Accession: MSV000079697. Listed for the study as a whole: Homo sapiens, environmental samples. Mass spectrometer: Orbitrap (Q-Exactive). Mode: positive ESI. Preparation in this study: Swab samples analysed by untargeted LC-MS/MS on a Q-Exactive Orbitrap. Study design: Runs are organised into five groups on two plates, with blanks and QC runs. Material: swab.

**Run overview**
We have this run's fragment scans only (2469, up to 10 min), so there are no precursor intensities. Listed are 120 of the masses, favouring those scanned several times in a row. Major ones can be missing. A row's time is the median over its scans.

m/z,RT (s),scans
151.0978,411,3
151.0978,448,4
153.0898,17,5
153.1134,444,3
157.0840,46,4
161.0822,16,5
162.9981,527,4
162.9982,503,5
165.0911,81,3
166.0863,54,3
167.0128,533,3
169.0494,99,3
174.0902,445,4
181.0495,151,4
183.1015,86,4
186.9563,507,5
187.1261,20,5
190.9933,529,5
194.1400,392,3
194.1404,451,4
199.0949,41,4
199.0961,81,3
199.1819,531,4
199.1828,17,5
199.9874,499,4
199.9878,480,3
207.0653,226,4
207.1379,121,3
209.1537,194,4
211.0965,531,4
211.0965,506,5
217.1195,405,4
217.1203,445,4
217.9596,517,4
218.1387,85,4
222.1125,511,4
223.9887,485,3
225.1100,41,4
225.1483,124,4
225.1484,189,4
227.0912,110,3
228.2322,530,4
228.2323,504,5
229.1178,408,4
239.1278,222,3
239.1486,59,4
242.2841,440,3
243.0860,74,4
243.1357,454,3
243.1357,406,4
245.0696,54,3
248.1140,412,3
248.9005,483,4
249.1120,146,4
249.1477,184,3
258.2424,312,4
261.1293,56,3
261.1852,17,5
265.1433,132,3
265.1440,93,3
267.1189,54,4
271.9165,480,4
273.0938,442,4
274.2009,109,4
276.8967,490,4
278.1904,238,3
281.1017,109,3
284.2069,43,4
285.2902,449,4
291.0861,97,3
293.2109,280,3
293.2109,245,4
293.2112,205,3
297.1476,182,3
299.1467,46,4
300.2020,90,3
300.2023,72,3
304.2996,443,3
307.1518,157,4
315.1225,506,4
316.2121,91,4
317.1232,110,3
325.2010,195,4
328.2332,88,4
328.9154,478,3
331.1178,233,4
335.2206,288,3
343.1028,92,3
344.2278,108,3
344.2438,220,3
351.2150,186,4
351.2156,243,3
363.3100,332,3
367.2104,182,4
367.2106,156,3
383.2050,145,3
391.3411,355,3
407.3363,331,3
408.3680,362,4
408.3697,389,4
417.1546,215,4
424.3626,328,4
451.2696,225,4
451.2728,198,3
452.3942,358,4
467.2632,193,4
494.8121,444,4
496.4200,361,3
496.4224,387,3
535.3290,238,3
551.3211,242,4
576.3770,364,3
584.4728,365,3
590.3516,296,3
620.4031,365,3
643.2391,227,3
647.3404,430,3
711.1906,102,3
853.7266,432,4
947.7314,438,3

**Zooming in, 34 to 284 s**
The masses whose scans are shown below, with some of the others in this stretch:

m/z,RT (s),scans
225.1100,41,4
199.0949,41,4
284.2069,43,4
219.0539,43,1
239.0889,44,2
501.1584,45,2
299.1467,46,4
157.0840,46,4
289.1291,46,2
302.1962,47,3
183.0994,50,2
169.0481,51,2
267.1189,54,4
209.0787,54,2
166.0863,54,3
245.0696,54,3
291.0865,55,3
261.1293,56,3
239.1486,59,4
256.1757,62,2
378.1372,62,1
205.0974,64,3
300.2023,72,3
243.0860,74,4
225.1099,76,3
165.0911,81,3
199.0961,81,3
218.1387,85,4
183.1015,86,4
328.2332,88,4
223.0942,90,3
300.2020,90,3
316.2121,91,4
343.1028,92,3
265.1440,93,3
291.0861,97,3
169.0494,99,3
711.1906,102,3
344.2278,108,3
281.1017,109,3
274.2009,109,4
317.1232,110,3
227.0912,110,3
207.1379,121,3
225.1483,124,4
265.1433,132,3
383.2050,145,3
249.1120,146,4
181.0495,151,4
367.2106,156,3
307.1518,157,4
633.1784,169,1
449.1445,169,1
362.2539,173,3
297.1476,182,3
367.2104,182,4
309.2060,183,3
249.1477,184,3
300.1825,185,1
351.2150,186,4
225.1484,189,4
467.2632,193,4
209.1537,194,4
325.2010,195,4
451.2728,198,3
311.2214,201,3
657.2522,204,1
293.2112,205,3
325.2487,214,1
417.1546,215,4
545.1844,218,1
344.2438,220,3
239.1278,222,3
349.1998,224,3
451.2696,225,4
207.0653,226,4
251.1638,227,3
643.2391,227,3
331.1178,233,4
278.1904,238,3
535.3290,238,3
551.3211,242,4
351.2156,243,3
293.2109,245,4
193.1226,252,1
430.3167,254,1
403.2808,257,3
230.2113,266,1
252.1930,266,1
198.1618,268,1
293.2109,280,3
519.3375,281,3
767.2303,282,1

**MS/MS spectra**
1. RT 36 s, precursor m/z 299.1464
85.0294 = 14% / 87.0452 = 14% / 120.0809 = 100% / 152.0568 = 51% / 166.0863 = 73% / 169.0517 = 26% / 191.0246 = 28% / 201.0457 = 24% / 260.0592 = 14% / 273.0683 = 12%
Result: Low-mass fragments fit 120.0809 C8H10N+.

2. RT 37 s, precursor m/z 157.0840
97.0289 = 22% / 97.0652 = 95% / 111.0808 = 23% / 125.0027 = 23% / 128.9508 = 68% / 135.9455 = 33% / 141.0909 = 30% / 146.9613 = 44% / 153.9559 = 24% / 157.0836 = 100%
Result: Tentative composition C6H14NaO3+. The call may need more than this one scan. Some main peaks are unassigned, so the spectrum may be mixed.

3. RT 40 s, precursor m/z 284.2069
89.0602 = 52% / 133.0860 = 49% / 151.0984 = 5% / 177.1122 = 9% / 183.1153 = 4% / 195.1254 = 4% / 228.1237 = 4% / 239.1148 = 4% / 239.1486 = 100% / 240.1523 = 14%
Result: Ion C12H30NO6+, likely [M+NH4]+ of C12H26O6; structure open. A better scan would help confirm this. (p = 0.81).
Peak formulas, by exact mass:
- m/z 89.0602 C4H9O2+
- m/z 133.0860 C6H13O3+
- m/z 239.1486 C10H23O6+ (loss of C2H7N)

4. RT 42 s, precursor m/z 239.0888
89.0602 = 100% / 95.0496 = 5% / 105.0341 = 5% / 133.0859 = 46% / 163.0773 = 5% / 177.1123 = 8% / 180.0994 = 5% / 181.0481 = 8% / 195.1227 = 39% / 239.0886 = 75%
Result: Ion C10H16NaO5+, likely [M+Na]+ of C10H16O5; structure open. A better scan would help confirm this. (p = 0.81).
Peak formulas, by exact mass:
- m/z 89.0602 C4H9O2+ (loss of C6H7NaO3)
- m/z 95.0496 C6H7O+ (loss of C4H9NaO4)
- m/z 105.0341 C7H5O+
- m/z 133.0859 C6H13O3+ (loss of C4H3NaO2)
- m/z 181.0481 C7H10NaO4+ (loss of C3H6O)
- m/z 239.0886 C10H16NaO5+ precursor

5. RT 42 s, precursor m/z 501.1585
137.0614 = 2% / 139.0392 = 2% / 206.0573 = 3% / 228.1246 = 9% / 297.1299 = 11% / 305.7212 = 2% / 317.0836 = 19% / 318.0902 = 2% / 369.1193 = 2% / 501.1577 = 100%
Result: Ion C20H30NaO13+, likely [M+Na]+ of C20H30O13; structure open. (p = 0.81).
Peak formulas, by exact mass:
- m/z 139.0392 C7H7O3+
- m/z 206.0573 C11H10O4+•
- m/z 297.1299 C13H22NaO6+
- m/z 317.0836 C11H18NaO9+ (loss of C9H12O4)
- m/z 369.1193 C17H21O9+
- m/z 501.1577 C20H30NaO13+ precursor

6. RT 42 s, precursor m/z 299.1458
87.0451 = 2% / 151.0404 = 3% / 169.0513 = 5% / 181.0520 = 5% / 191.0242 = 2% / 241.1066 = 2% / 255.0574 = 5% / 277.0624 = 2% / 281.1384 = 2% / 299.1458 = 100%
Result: No confident match or formula.

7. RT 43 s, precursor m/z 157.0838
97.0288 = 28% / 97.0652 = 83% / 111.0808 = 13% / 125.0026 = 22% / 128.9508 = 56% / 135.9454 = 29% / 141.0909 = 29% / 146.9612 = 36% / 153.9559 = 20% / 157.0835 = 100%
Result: Tentative composition C6H14NaO3+. The call may need more than this one scan. Some main peaks are unassigned, so the spectrum may be mixed.

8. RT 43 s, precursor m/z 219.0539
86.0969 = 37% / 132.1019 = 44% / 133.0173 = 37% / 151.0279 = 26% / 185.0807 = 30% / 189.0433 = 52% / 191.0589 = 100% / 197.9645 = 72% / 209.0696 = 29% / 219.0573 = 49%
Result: Reads as iron adduct ion (FeC5H15N4O2+). A better scan would help confirm this. (p = 0.87)

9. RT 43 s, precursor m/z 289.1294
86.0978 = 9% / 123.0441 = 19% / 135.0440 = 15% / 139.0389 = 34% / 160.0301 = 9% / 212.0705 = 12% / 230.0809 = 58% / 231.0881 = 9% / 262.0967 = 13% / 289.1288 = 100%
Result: Ion C14H17N4O3+, likely [M+H]+ of C14H16N4O3; structure open. (p = 0.75).
Peak formulas, by exact mass:
- m/z 123.0441 C7H7O2+ (loss of C7H10N4O)
- m/z 135.0440 C8H7O2+ (loss of C6H10N4O)
- m/z 139.0389 C7H7O3+ (loss of C7H10N4)
- m/z 212.0705 C13H10NO2+ (loss of CH7N3O)
- m/z 230.0809 C13H12NO3+ (loss of CH5N3)
- m/z 231.0881 C11H11N4O2+ (loss of C3H6O)
- m/z 289.1288 C14H17N4O3+ precursor

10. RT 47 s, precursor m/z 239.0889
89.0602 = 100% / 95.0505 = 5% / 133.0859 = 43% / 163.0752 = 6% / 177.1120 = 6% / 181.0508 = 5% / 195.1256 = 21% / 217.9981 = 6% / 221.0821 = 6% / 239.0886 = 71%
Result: Ion C10H16NaO5+, likely [M+Na]+ of C10H16O5; structure open. A better scan would help confirm this. (p = 0.81).
Peak formulas, by exact mass:
- m/z 89.0602 C4H9O2+ (loss of C6H7NaO3)
- m/z 133.0859 C6H13O3+ (loss of C4H3NaO2)
- m/z 163.0752 C10H11O2+
- m/z 239.0886 C10H16NaO5+ precursor

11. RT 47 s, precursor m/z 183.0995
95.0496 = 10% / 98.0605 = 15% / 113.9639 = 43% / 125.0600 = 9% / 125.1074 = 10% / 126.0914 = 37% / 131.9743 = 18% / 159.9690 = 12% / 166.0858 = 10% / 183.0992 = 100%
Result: Composition C6H11N6O+; not identified further.

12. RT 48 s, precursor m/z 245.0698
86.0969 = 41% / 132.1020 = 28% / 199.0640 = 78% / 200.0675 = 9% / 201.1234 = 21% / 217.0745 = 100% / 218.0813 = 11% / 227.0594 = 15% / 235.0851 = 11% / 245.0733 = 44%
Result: Reads as metal adduct ion. A better scan would help confirm this. (p = 0.83)

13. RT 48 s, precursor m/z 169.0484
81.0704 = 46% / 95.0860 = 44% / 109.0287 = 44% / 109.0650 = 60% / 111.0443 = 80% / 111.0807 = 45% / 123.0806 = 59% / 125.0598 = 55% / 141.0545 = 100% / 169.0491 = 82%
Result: Ion C8H9O4+, likely [M+H]+ of C8H8O4; structure open. (p = 0.88).
Possible structures for C8H8O4 [M+H]+ (probability):
- 18% 2,6-Dimethoxyquinone, COC1=CC(=O)C=C(OC)C1=O
- 14% 2,5-Dimethoxy-1,4-benzoquinone, COC1=CC(=O)C(OC)=CC1=O
- 5% 4,5-dimethoxycyclohexa-3,5-diene-1,2-dione, COC1=CC(=O)C(=O)C=C1OC
- 4% 3,5-dimethoxycyclohexa-3,5-diene-1,2-dione, COC1=CC(=O)C(=O)C(OC)=C1
- 59% other
Peak formulas, by exact mass:
- m/z 81.0704 C6H9+ (loss of C2O4)
- m/z 109.0287 C6H5O2+ (loss of C2H4O2)
- m/z 111.0443 C6H7O2+ (loss of C2H2O2)
- m/z 125.0598 C7H9O2+ (loss of CO2)
- m/z 141.0545 C7H9O3+ (loss of CO)
- m/z 169.0491 C8H9O4+ precursor

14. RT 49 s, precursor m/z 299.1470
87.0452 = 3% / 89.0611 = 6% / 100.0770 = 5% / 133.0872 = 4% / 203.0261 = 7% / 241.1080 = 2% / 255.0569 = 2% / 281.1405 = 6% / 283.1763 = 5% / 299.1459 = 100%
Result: Tentative composition C13H24NaO6+. A better scan would help confirm this.

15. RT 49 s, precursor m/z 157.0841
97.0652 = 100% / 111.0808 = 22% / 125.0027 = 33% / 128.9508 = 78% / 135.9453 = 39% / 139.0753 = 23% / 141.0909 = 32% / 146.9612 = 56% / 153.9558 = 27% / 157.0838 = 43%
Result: Tentative composition C6H14NaO3+. The call may need more than this one scan. Some main peaks are unassigned, so the spectrum may be mixed.

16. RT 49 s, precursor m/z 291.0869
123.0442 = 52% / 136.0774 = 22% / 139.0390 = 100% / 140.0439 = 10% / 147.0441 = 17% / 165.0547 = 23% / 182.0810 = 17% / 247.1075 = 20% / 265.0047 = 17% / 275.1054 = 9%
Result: [M+H]+ of C15H14O6; best candidate, uncertain: epicatechin, Oc1cc(O)c2c(c1)OC(c1ccc(O)c(O)c1)C(O)C2. (p = 0.59).
Possible structures for C15H14O6 [M+H]+ (probability):
- 59% epicatechin, Oc1cc(O)c2c(c1)OC(c1ccc(O)c(O)c1)C(O)C2
- 3% Oc1cc(O)c(CC2OC2c2ccc(O)c(O)c2)c(O)c1
- 3% 2-(2,3-dihydroxyphenyl)-3,4-dihydro-2H-chromene-3,5,7-triol, Oc1cc(O)c2c(c1)OC(c1cccc(O)c1O)C(O)C2
- 35% other
Peak formulas, by exact mass:
- m/z 123.0442 C7H7O2+ (loss of C8H8O4)
- m/z 139.0390 C7H7O3+ (loss of C8H8O3)
- m/z 147.0441 C9H7O2+ (loss of C6H8O4)
- m/z 165.0547 C9H9O3+ (loss of C6H6O3)

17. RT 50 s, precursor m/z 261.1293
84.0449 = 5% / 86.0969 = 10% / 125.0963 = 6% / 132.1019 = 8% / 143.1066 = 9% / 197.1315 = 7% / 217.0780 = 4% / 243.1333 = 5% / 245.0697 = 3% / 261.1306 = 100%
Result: Reads as inorganic or metal-containing ion. A better scan would help confirm this. (p = 0.73)

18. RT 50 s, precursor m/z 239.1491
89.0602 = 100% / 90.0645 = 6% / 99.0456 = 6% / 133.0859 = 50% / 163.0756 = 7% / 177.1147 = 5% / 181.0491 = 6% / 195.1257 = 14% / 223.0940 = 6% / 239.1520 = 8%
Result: [M+H]+ of C10H22O6; a weak lead is pentaethylene glycol, OCCOCCOCCOCCOCCO or something close to it. (p = 0.58).
Possible structures for C10H22O6 [M+H]+ (probability):
- 43% pentaethylene glycol, OCCOCCOCCOCCOCCO
- 57% other
Peak formulas, by exact mass:
- m/z 89.0602 C4H9O2+ (loss of C6H14O4)
- m/z 133.0859 C6H13O3+ (loss of C4H10O3)

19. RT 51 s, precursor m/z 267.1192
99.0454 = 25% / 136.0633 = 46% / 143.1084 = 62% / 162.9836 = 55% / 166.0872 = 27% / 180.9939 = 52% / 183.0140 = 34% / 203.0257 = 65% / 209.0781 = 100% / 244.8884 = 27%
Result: Not annotated.

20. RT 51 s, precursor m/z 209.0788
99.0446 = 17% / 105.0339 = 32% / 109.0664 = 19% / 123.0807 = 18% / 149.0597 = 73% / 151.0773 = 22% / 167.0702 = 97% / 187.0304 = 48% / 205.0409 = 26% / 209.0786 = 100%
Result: Tentative composition C9H14NaO4+. A better scan would help confirm this.

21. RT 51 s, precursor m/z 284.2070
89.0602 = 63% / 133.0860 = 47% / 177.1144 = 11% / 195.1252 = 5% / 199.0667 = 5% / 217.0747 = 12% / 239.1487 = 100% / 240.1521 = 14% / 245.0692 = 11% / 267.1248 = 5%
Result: Ion C12H30NO6+, likely [M+NH4]+ of C12H26O6; structure open. A better scan would help confirm this. (p = 0.79).
Peak formulas, by exact mass:
- m/z 89.0602 C4H9O2+
- m/z 133.0860 C6H13O3+
- m/z 239.1487 C10H23O6+ (loss of C2H7N)

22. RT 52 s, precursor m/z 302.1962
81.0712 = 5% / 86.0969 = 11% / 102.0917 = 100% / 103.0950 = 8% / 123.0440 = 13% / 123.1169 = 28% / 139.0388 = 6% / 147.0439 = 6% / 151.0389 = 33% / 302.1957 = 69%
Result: Likely CC1(C)CC(OC(=O)CCC(=O)O)CC(C)(C)N1CCO (C15H27NO5, [M+H]+). (p = 0.71).
Possible structures for C15H27NO5 [M+H]+ (probability):
- 71% CC1(C)CC(OC(=O)CCC(=O)O)CC(C)(C)N1CCO
- 29% other
Peak formulas, by exact mass:
- m/z 86.0969 C5H12N+
- m/z 102.0917 C5H12NO+
- m/z 123.0440 C7H7O2+
- m/z 123.1169 C9H15+ (loss of C6H13NO5)
- m/z 139.0388 C7H7O3+
- m/z 147.0439 C9H7O2+
- m/z 151.0389 C8H7O3+
- m/z 302.1957 C15H28NO5+ precursor

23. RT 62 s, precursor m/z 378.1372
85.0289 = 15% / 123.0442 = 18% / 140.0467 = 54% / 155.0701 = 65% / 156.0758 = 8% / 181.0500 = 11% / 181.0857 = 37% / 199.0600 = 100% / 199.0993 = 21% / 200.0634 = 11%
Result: Composition C15H24NO10+; not identified further. (p = 1.00). Likely class: Tannins.
Peak formulas, by exact mass:
- m/z 85.0289 C4H5O2+
- m/z 123.0442 C7H7O2+
- m/z 140.0467 C7H8O3+•
- m/z 155.0701 C8H11O3+
- m/z 181.0500 C9H9O4+ (loss of C6H15NO6)
- m/z 181.0857 C10H13O3+ (loss of C5H11NO7)
- m/z 199.0600 C9H11O5+ (loss of C6H13NO5)
- m/z 199.0993 C13H13NO+•

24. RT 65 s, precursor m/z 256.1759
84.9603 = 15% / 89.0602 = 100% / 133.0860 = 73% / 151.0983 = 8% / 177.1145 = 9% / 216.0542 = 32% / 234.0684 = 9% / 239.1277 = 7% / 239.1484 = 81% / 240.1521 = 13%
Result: This mass peaks at the same time as that of scan 18, and together they fit one molecule, C10H22O6, as [M+H]+ there and [M+NH4]+ here. [M+NH4]+ of C10H22O6; best candidate, uncertain: pentaethylene glycol, OCCOCCOCCOCCOCCO. (p = 0.52).
Possible structures for C10H22O6 [M+NH4]+ (probability):
- 52% pentaethylene glycol, OCCOCCOCCOCCOCCO
- 48% other
Peak formulas, by exact mass:
- m/z 89.0602 C4H9O2+
- m/z 133.0860 C6H13O3+
- m/z 239.1484 C10H23O6+ (loss of NH3)

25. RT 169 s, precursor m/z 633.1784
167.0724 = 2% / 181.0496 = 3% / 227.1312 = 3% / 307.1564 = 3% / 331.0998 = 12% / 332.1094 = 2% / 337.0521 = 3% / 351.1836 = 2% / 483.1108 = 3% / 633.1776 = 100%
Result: [M+Na]+ of C28H34O15: Hesperidin, COc1ccc(C2CC(=O)c3c(O)cc(OC4OC(COC5OC(C)C(O)C(O)C5O)C(O)C(O)C4O)cc3O2)cc1O, or an isomer much like it. (p = 0.97).
Possible structures for C28H34O15 [M+Na]+ (probability):
- 10% Hesperidin, COc1ccc(C2CC(=O)c3c(O)cc(OC4OC(COC5OC(C)C(O)C(O)C5O)C(O)C(O)C4O)cc3O2)cc1O
- 4% Clematin, COc1cc(C2CC(=O)c3c(O)cc(OC4OC(COC5OC(C)C(O)C(O)C5O)C(O)C(O)C4O)cc3O2)ccc1O
- 86% other
Peak formulas, by exact mass:
- m/z 181.0496 C9H9O4+
- m/z 331.0998 C12H20NaO9+
- m/z 337.0521 C13H14NaO9+
- m/z 483.1108 C19H24NaO13+ (loss of C9H10O2)
- m/z 633.1776 C28H34NaO15+ precursor

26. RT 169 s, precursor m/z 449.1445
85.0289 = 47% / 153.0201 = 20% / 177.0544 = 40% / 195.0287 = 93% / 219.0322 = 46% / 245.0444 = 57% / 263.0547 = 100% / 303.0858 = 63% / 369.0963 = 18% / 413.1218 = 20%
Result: Ion C22H25O10+, likely [M+H]+ of C22H24O10; structure open. (p = 0.97). Likely class: Flavonoids.
Peak formulas, by exact mass:
- m/z 85.0289 C4H5O2+
- m/z 177.0544 C10H9O3+
- m/z 195.0287 C9H7O5+
- m/z 245.0444 C13H9O5+
- m/z 263.0547 C13H11O6+ (loss of C9H14O4)
- m/z 303.0858 C16H15O6+ (loss of C6H10O4)
- m/z 369.0963 C20H17O7+
- m/z 413.1218 C22H21O8+ (loss of 2 H2O)

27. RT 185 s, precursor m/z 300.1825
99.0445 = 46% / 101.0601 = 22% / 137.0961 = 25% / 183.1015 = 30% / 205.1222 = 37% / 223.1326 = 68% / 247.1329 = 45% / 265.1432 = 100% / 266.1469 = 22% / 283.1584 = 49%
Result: Low-mass fragments fit 137.0961 C9H13O+, 101.0601 C5H9O2+, 99.0445 C5H7O2+.

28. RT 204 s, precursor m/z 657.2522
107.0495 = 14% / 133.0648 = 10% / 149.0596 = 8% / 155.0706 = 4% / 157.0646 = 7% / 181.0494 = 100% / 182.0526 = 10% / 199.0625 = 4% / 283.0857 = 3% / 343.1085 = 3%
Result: Composition C34H41O13+; not identified further. (p = 0.99).
Peak formulas, by exact mass:
- m/z 107.0495 C7H7O+
- m/z 133.0648 C9H9O+
- m/z 149.0596 C9H9O2+
- m/z 157.0646 C11H9O+
- m/z 181.0494 C9H9O4+

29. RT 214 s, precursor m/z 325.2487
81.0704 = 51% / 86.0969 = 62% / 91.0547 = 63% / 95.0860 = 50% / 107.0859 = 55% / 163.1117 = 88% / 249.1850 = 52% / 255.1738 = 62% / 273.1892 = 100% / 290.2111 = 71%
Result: Mass differences fit H2O + NH3 to 290.2111. Low-mass fragments fit 163.1117 C11H15O+, 107.0859 C8H11+, 95.0860 C7H11+, 91.0547 C7H7+, 86.0969 C5H12N+, 81.0704 C6H9+.

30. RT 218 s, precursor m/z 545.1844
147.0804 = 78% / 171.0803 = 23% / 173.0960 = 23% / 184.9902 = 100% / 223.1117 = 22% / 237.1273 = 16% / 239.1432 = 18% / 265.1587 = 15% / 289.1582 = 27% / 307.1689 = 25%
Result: C28H32O9S, seen as [M+H]+. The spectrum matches Prednisolone metasulfobenzoate, CC12C=CC(=O)C=C1CCC1C2C(O)CC2(C)C1CCC2(O)C(=O)COC(=O)c1cccc(S(=O)(=O)O)c1 (MSI level 2).
Peak formulas, by exact mass:
- m/z 147.0804 C10H11O+
- m/z 171.0803 C12H11O+
- m/z 173.0960 C12H13O+
- m/z 184.9902 C7H5O4S+ (*C(=O)c1cccc(S(=O)(=O)O)c1)
- m/z 223.1117 C16H15O+
- m/z 237.1273 C17H17O+
- m/z 239.1432 C17H19O+
- m/z 265.1587 C19H21O+
- m/z 289.1582 C21H21O+
- m/z 307.1689 C21H23O2+

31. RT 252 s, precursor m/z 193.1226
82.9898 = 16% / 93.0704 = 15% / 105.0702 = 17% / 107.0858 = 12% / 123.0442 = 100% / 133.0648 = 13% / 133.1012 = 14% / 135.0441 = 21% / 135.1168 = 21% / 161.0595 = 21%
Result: Ion C12H17O2+, likely [M+H]+ of C12H16O2; structure open. (p = 0.75).
Peak formulas, by exact mass:
- m/z 93.0704 C7H9+ (loss of C5H8O2)
- m/z 105.0702 C8H9+ (loss of C4H8O2)
- m/z 107.0858 C8H11+ (loss of C4H6O2)
- m/z 123.0442 C7H7O2+ (loss of C5H10)
- m/z 133.0648 C9H9O+ (loss of C3H8O)
- m/z 133.1012 C10H13+ (loss of C2H4O2)
- m/z 135.0441 C8H7O2+ (loss of C4H10)
- m/z 135.1168 C10H15+ (loss of C2H2O2)

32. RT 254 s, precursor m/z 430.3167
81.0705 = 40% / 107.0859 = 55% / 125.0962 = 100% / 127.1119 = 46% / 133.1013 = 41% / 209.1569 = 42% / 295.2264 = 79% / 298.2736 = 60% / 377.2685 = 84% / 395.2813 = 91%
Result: Composition C23H44NO6+; not identified further. (p = 0.97).
Peak formulas, by exact mass:
- m/z 81.0705 C6H9+
- m/z 107.0859 C8H11+
- m/z 125.0962 C8H13O+
- m/z 127.1119 C8H15O+
- m/z 133.1013 C10H13+
- m/z 295.2264 C18H31O3+ (loss of C5H13NO3)
- m/z 298.2736 C18H36NO2+ (loss of C5H8O4)
- m/z 377.2685 C23H37O4+ (loss of 2 H2O + NH3)
- m/z 395.2813 C23H39O5+ (loss of H2O + NH3)

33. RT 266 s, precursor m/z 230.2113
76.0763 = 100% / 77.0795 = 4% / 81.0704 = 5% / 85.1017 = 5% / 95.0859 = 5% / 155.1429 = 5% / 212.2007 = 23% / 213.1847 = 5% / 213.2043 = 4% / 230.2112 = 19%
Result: [M+H]+ of C13H27NO2; best candidate, uncertain: N-(2-hydroxypropyl)decanamide, CCCCCCCCCC(=O)NCC(C)O. (p = 0.52).
Possible structures for C13H27NO2 [M+H]+ (probability):
- 52% N-(2-hydroxypropyl)decanamide, CCCCCCCCCC(=O)NCC(C)O
- 48% other
Peak formulas, by exact mass:
- m/z 76.0763 C3H10NO+ (loss of C10H18O)
- m/z 81.0704 C6H9+
- m/z 85.1017 C6H13+ (loss of C7H15NO2)
- m/z 95.0859 C7H11+
- m/z 155.1429 C10H19O+ (loss of C3H9NO)
- m/z 212.2007 C13H26NO+ (loss of H2O)
- m/z 213.1847 C13H25O2+ (loss of NH3)
- m/z 230.2112 C13H28NO2+ precursor

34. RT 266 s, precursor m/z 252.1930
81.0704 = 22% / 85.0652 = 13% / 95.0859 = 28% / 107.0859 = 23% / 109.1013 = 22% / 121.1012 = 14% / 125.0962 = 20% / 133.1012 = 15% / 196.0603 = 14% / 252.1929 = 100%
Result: Comes out with scan 33, and together they fit one molecule, C13H27NO2, as [M+H]+ there and [M+Na]+ here. The ion is then C13H27NNaO2+.
Peak formulas, by exact mass:
- m/z 81.0704 C6H9+
- m/z 85.0652 C5H9O+ (loss of C8H18NNaO)
- m/z 95.0859 C7H11+
- m/z 107.0859 C8H11+
- m/z 109.1013 C8H13+
- m/z 121.1012 C9H13+
- m/z 125.0962 C8H13O+
- m/z 133.1012 C10H13+
- m/z 252.1929 C13H27NNaO2+ precursor

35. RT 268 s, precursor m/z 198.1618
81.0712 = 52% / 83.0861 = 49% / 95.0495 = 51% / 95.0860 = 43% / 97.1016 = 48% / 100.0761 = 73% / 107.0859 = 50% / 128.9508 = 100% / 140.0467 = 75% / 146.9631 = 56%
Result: Low-mass fragments fit 107.0859 C8H11+, 100.0761 C5H10NO+, 97.1016 C7H13+, 95.0860 C7H11+, 95.0495 C6H7O+, 83.0861 C6H11+.

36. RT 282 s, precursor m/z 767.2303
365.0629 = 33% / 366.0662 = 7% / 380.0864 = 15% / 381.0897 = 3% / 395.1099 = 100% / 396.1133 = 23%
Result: Composition C40H40NaO14+; not identified further. (p = 1.00). Likely class: Flavonoids.
Peak formulas, by exact mass:
- m/z 365.0629 C18H14NaO7+
- m/z 380.0864 C19H17NaO7+•
- m/z 395.1099 C20H20NaO7+

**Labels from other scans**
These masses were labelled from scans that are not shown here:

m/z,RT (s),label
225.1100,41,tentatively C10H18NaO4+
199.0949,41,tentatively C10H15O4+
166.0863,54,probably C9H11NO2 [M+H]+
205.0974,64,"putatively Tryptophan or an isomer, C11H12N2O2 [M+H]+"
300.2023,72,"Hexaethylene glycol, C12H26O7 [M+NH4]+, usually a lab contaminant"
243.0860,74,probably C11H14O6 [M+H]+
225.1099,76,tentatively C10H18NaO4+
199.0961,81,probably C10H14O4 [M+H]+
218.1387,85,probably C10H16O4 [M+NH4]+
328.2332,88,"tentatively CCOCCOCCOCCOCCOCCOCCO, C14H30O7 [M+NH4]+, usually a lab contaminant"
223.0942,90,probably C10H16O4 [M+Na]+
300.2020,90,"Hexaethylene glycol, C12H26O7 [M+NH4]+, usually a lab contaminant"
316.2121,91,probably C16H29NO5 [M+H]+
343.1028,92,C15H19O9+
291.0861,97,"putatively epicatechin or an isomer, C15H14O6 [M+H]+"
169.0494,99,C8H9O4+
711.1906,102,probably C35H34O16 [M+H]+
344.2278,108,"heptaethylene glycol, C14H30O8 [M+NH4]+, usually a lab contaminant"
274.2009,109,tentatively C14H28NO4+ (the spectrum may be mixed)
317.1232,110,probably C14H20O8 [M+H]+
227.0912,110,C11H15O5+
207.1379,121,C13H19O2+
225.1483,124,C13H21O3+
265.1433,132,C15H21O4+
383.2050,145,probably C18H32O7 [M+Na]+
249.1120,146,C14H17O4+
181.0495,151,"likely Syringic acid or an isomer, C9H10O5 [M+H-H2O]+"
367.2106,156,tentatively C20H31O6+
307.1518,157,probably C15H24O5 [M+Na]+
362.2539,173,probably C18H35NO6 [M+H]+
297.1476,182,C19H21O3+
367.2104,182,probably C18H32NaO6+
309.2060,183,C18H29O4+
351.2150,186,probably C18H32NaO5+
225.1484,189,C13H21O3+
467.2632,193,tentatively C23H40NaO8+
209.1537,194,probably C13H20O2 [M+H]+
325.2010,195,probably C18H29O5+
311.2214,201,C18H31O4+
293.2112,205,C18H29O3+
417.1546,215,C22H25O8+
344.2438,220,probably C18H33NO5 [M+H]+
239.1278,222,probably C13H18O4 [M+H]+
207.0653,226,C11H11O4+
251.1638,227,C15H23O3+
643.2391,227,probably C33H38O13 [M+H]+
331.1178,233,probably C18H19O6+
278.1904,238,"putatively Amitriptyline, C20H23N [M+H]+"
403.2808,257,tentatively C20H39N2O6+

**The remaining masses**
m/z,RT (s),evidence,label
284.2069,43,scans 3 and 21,probably C12H26O6 [M+NH4]+
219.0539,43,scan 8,probably an iron adduct ion
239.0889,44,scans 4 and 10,probably C10H16O5 [M+Na]+
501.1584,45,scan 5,probably C20H30O13 [M+Na]+
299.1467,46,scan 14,tentatively C13H24NaO6+
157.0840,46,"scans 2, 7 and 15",tentatively C6H14NaO3+ (the spectrum may be mixed)
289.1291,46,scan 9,probably C14H16N4O3 [M+H]+
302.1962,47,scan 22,"likely CC1(C)CC(OC(=O)CCC(=O)O)CC(C)(C)N1CCO, C15H27NO5 [M+H]+, usually a lab contaminant"
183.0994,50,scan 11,probably C6H11N6O+
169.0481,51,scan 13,probably C8H8O4 [M+H]+
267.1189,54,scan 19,unknown
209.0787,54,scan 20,tentatively C9H14NaO4+
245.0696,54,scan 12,probably a metal adduct ion
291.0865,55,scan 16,"tentatively epicatechin, C15H14O6 [M+H]+"
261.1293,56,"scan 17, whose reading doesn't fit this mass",unknown
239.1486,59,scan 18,"tentatively pentaethylene glycol or an isomer, C10H22O6 [M+H]+, usually a lab contaminant"
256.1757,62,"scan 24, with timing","probably [M+NH4]+ of the molecule that gives 239.1486 (tentatively pentaethylene glycol or an isomer), usually a lab contaminant"
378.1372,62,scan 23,C15H24NO10+
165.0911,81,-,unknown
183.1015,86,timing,probably [M+H-H2O]+ of the molecule that gives 218.1387 (C10H16O4)
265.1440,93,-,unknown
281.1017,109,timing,probably [M+H-2H2O]+ of the molecule that gives 317.1232 (C14H20O8)
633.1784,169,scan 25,"Hesperidin or an isomer, C28H34O15 [M+Na]+"
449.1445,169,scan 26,probably C22H24O10 [M+H]+
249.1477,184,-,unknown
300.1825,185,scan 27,unknown
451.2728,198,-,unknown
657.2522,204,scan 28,C34H41O13+
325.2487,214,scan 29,unknown
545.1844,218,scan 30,"putatively Prednisolone metasulfobenzoate, C28H32O9S [M+H]+"
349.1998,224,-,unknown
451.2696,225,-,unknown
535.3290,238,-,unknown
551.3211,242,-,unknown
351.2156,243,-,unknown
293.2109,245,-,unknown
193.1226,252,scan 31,probably C12H16O2 [M+H]+
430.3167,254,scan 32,C23H44NO6+
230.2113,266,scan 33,"tentatively N-(2-hydroxypropyl)decanamide, C13H27NO2 [M+H]+"
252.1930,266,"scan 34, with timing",probably [M+Na]+ of the molecule that gives 230.2113 (tentatively N-(2-hydroxypropyl)decanamide)
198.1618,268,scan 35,unknown
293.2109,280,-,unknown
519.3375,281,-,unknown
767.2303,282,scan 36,C40H40NaO14+

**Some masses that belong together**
- At 59 s, 2 masses probably come from one molecule, tentatively pentaethylene glycol or an isomer (C10H22O6), usually a lab contaminant: 239.1486 [M+H]+ and 256.1757 [M+NH4]+.
- At 85 s, 2 masses probably come from one molecule, C10H16O4: 218.1387 [M+NH4]+ and 183.1015 [M+H-H2O]+.
- At 110 s, 2 masses probably come from one molecule, C14H20O8: 317.1232 [M+H]+ and 281.1017 [M+H-2H2O]+.
- At 266 s, 2 masses probably come from one molecule, tentatively N-(2-hydroxypropyl)decanamide (C13H27NO2): 230.2113 [M+H]+ and 252.1930 [M+Na]+.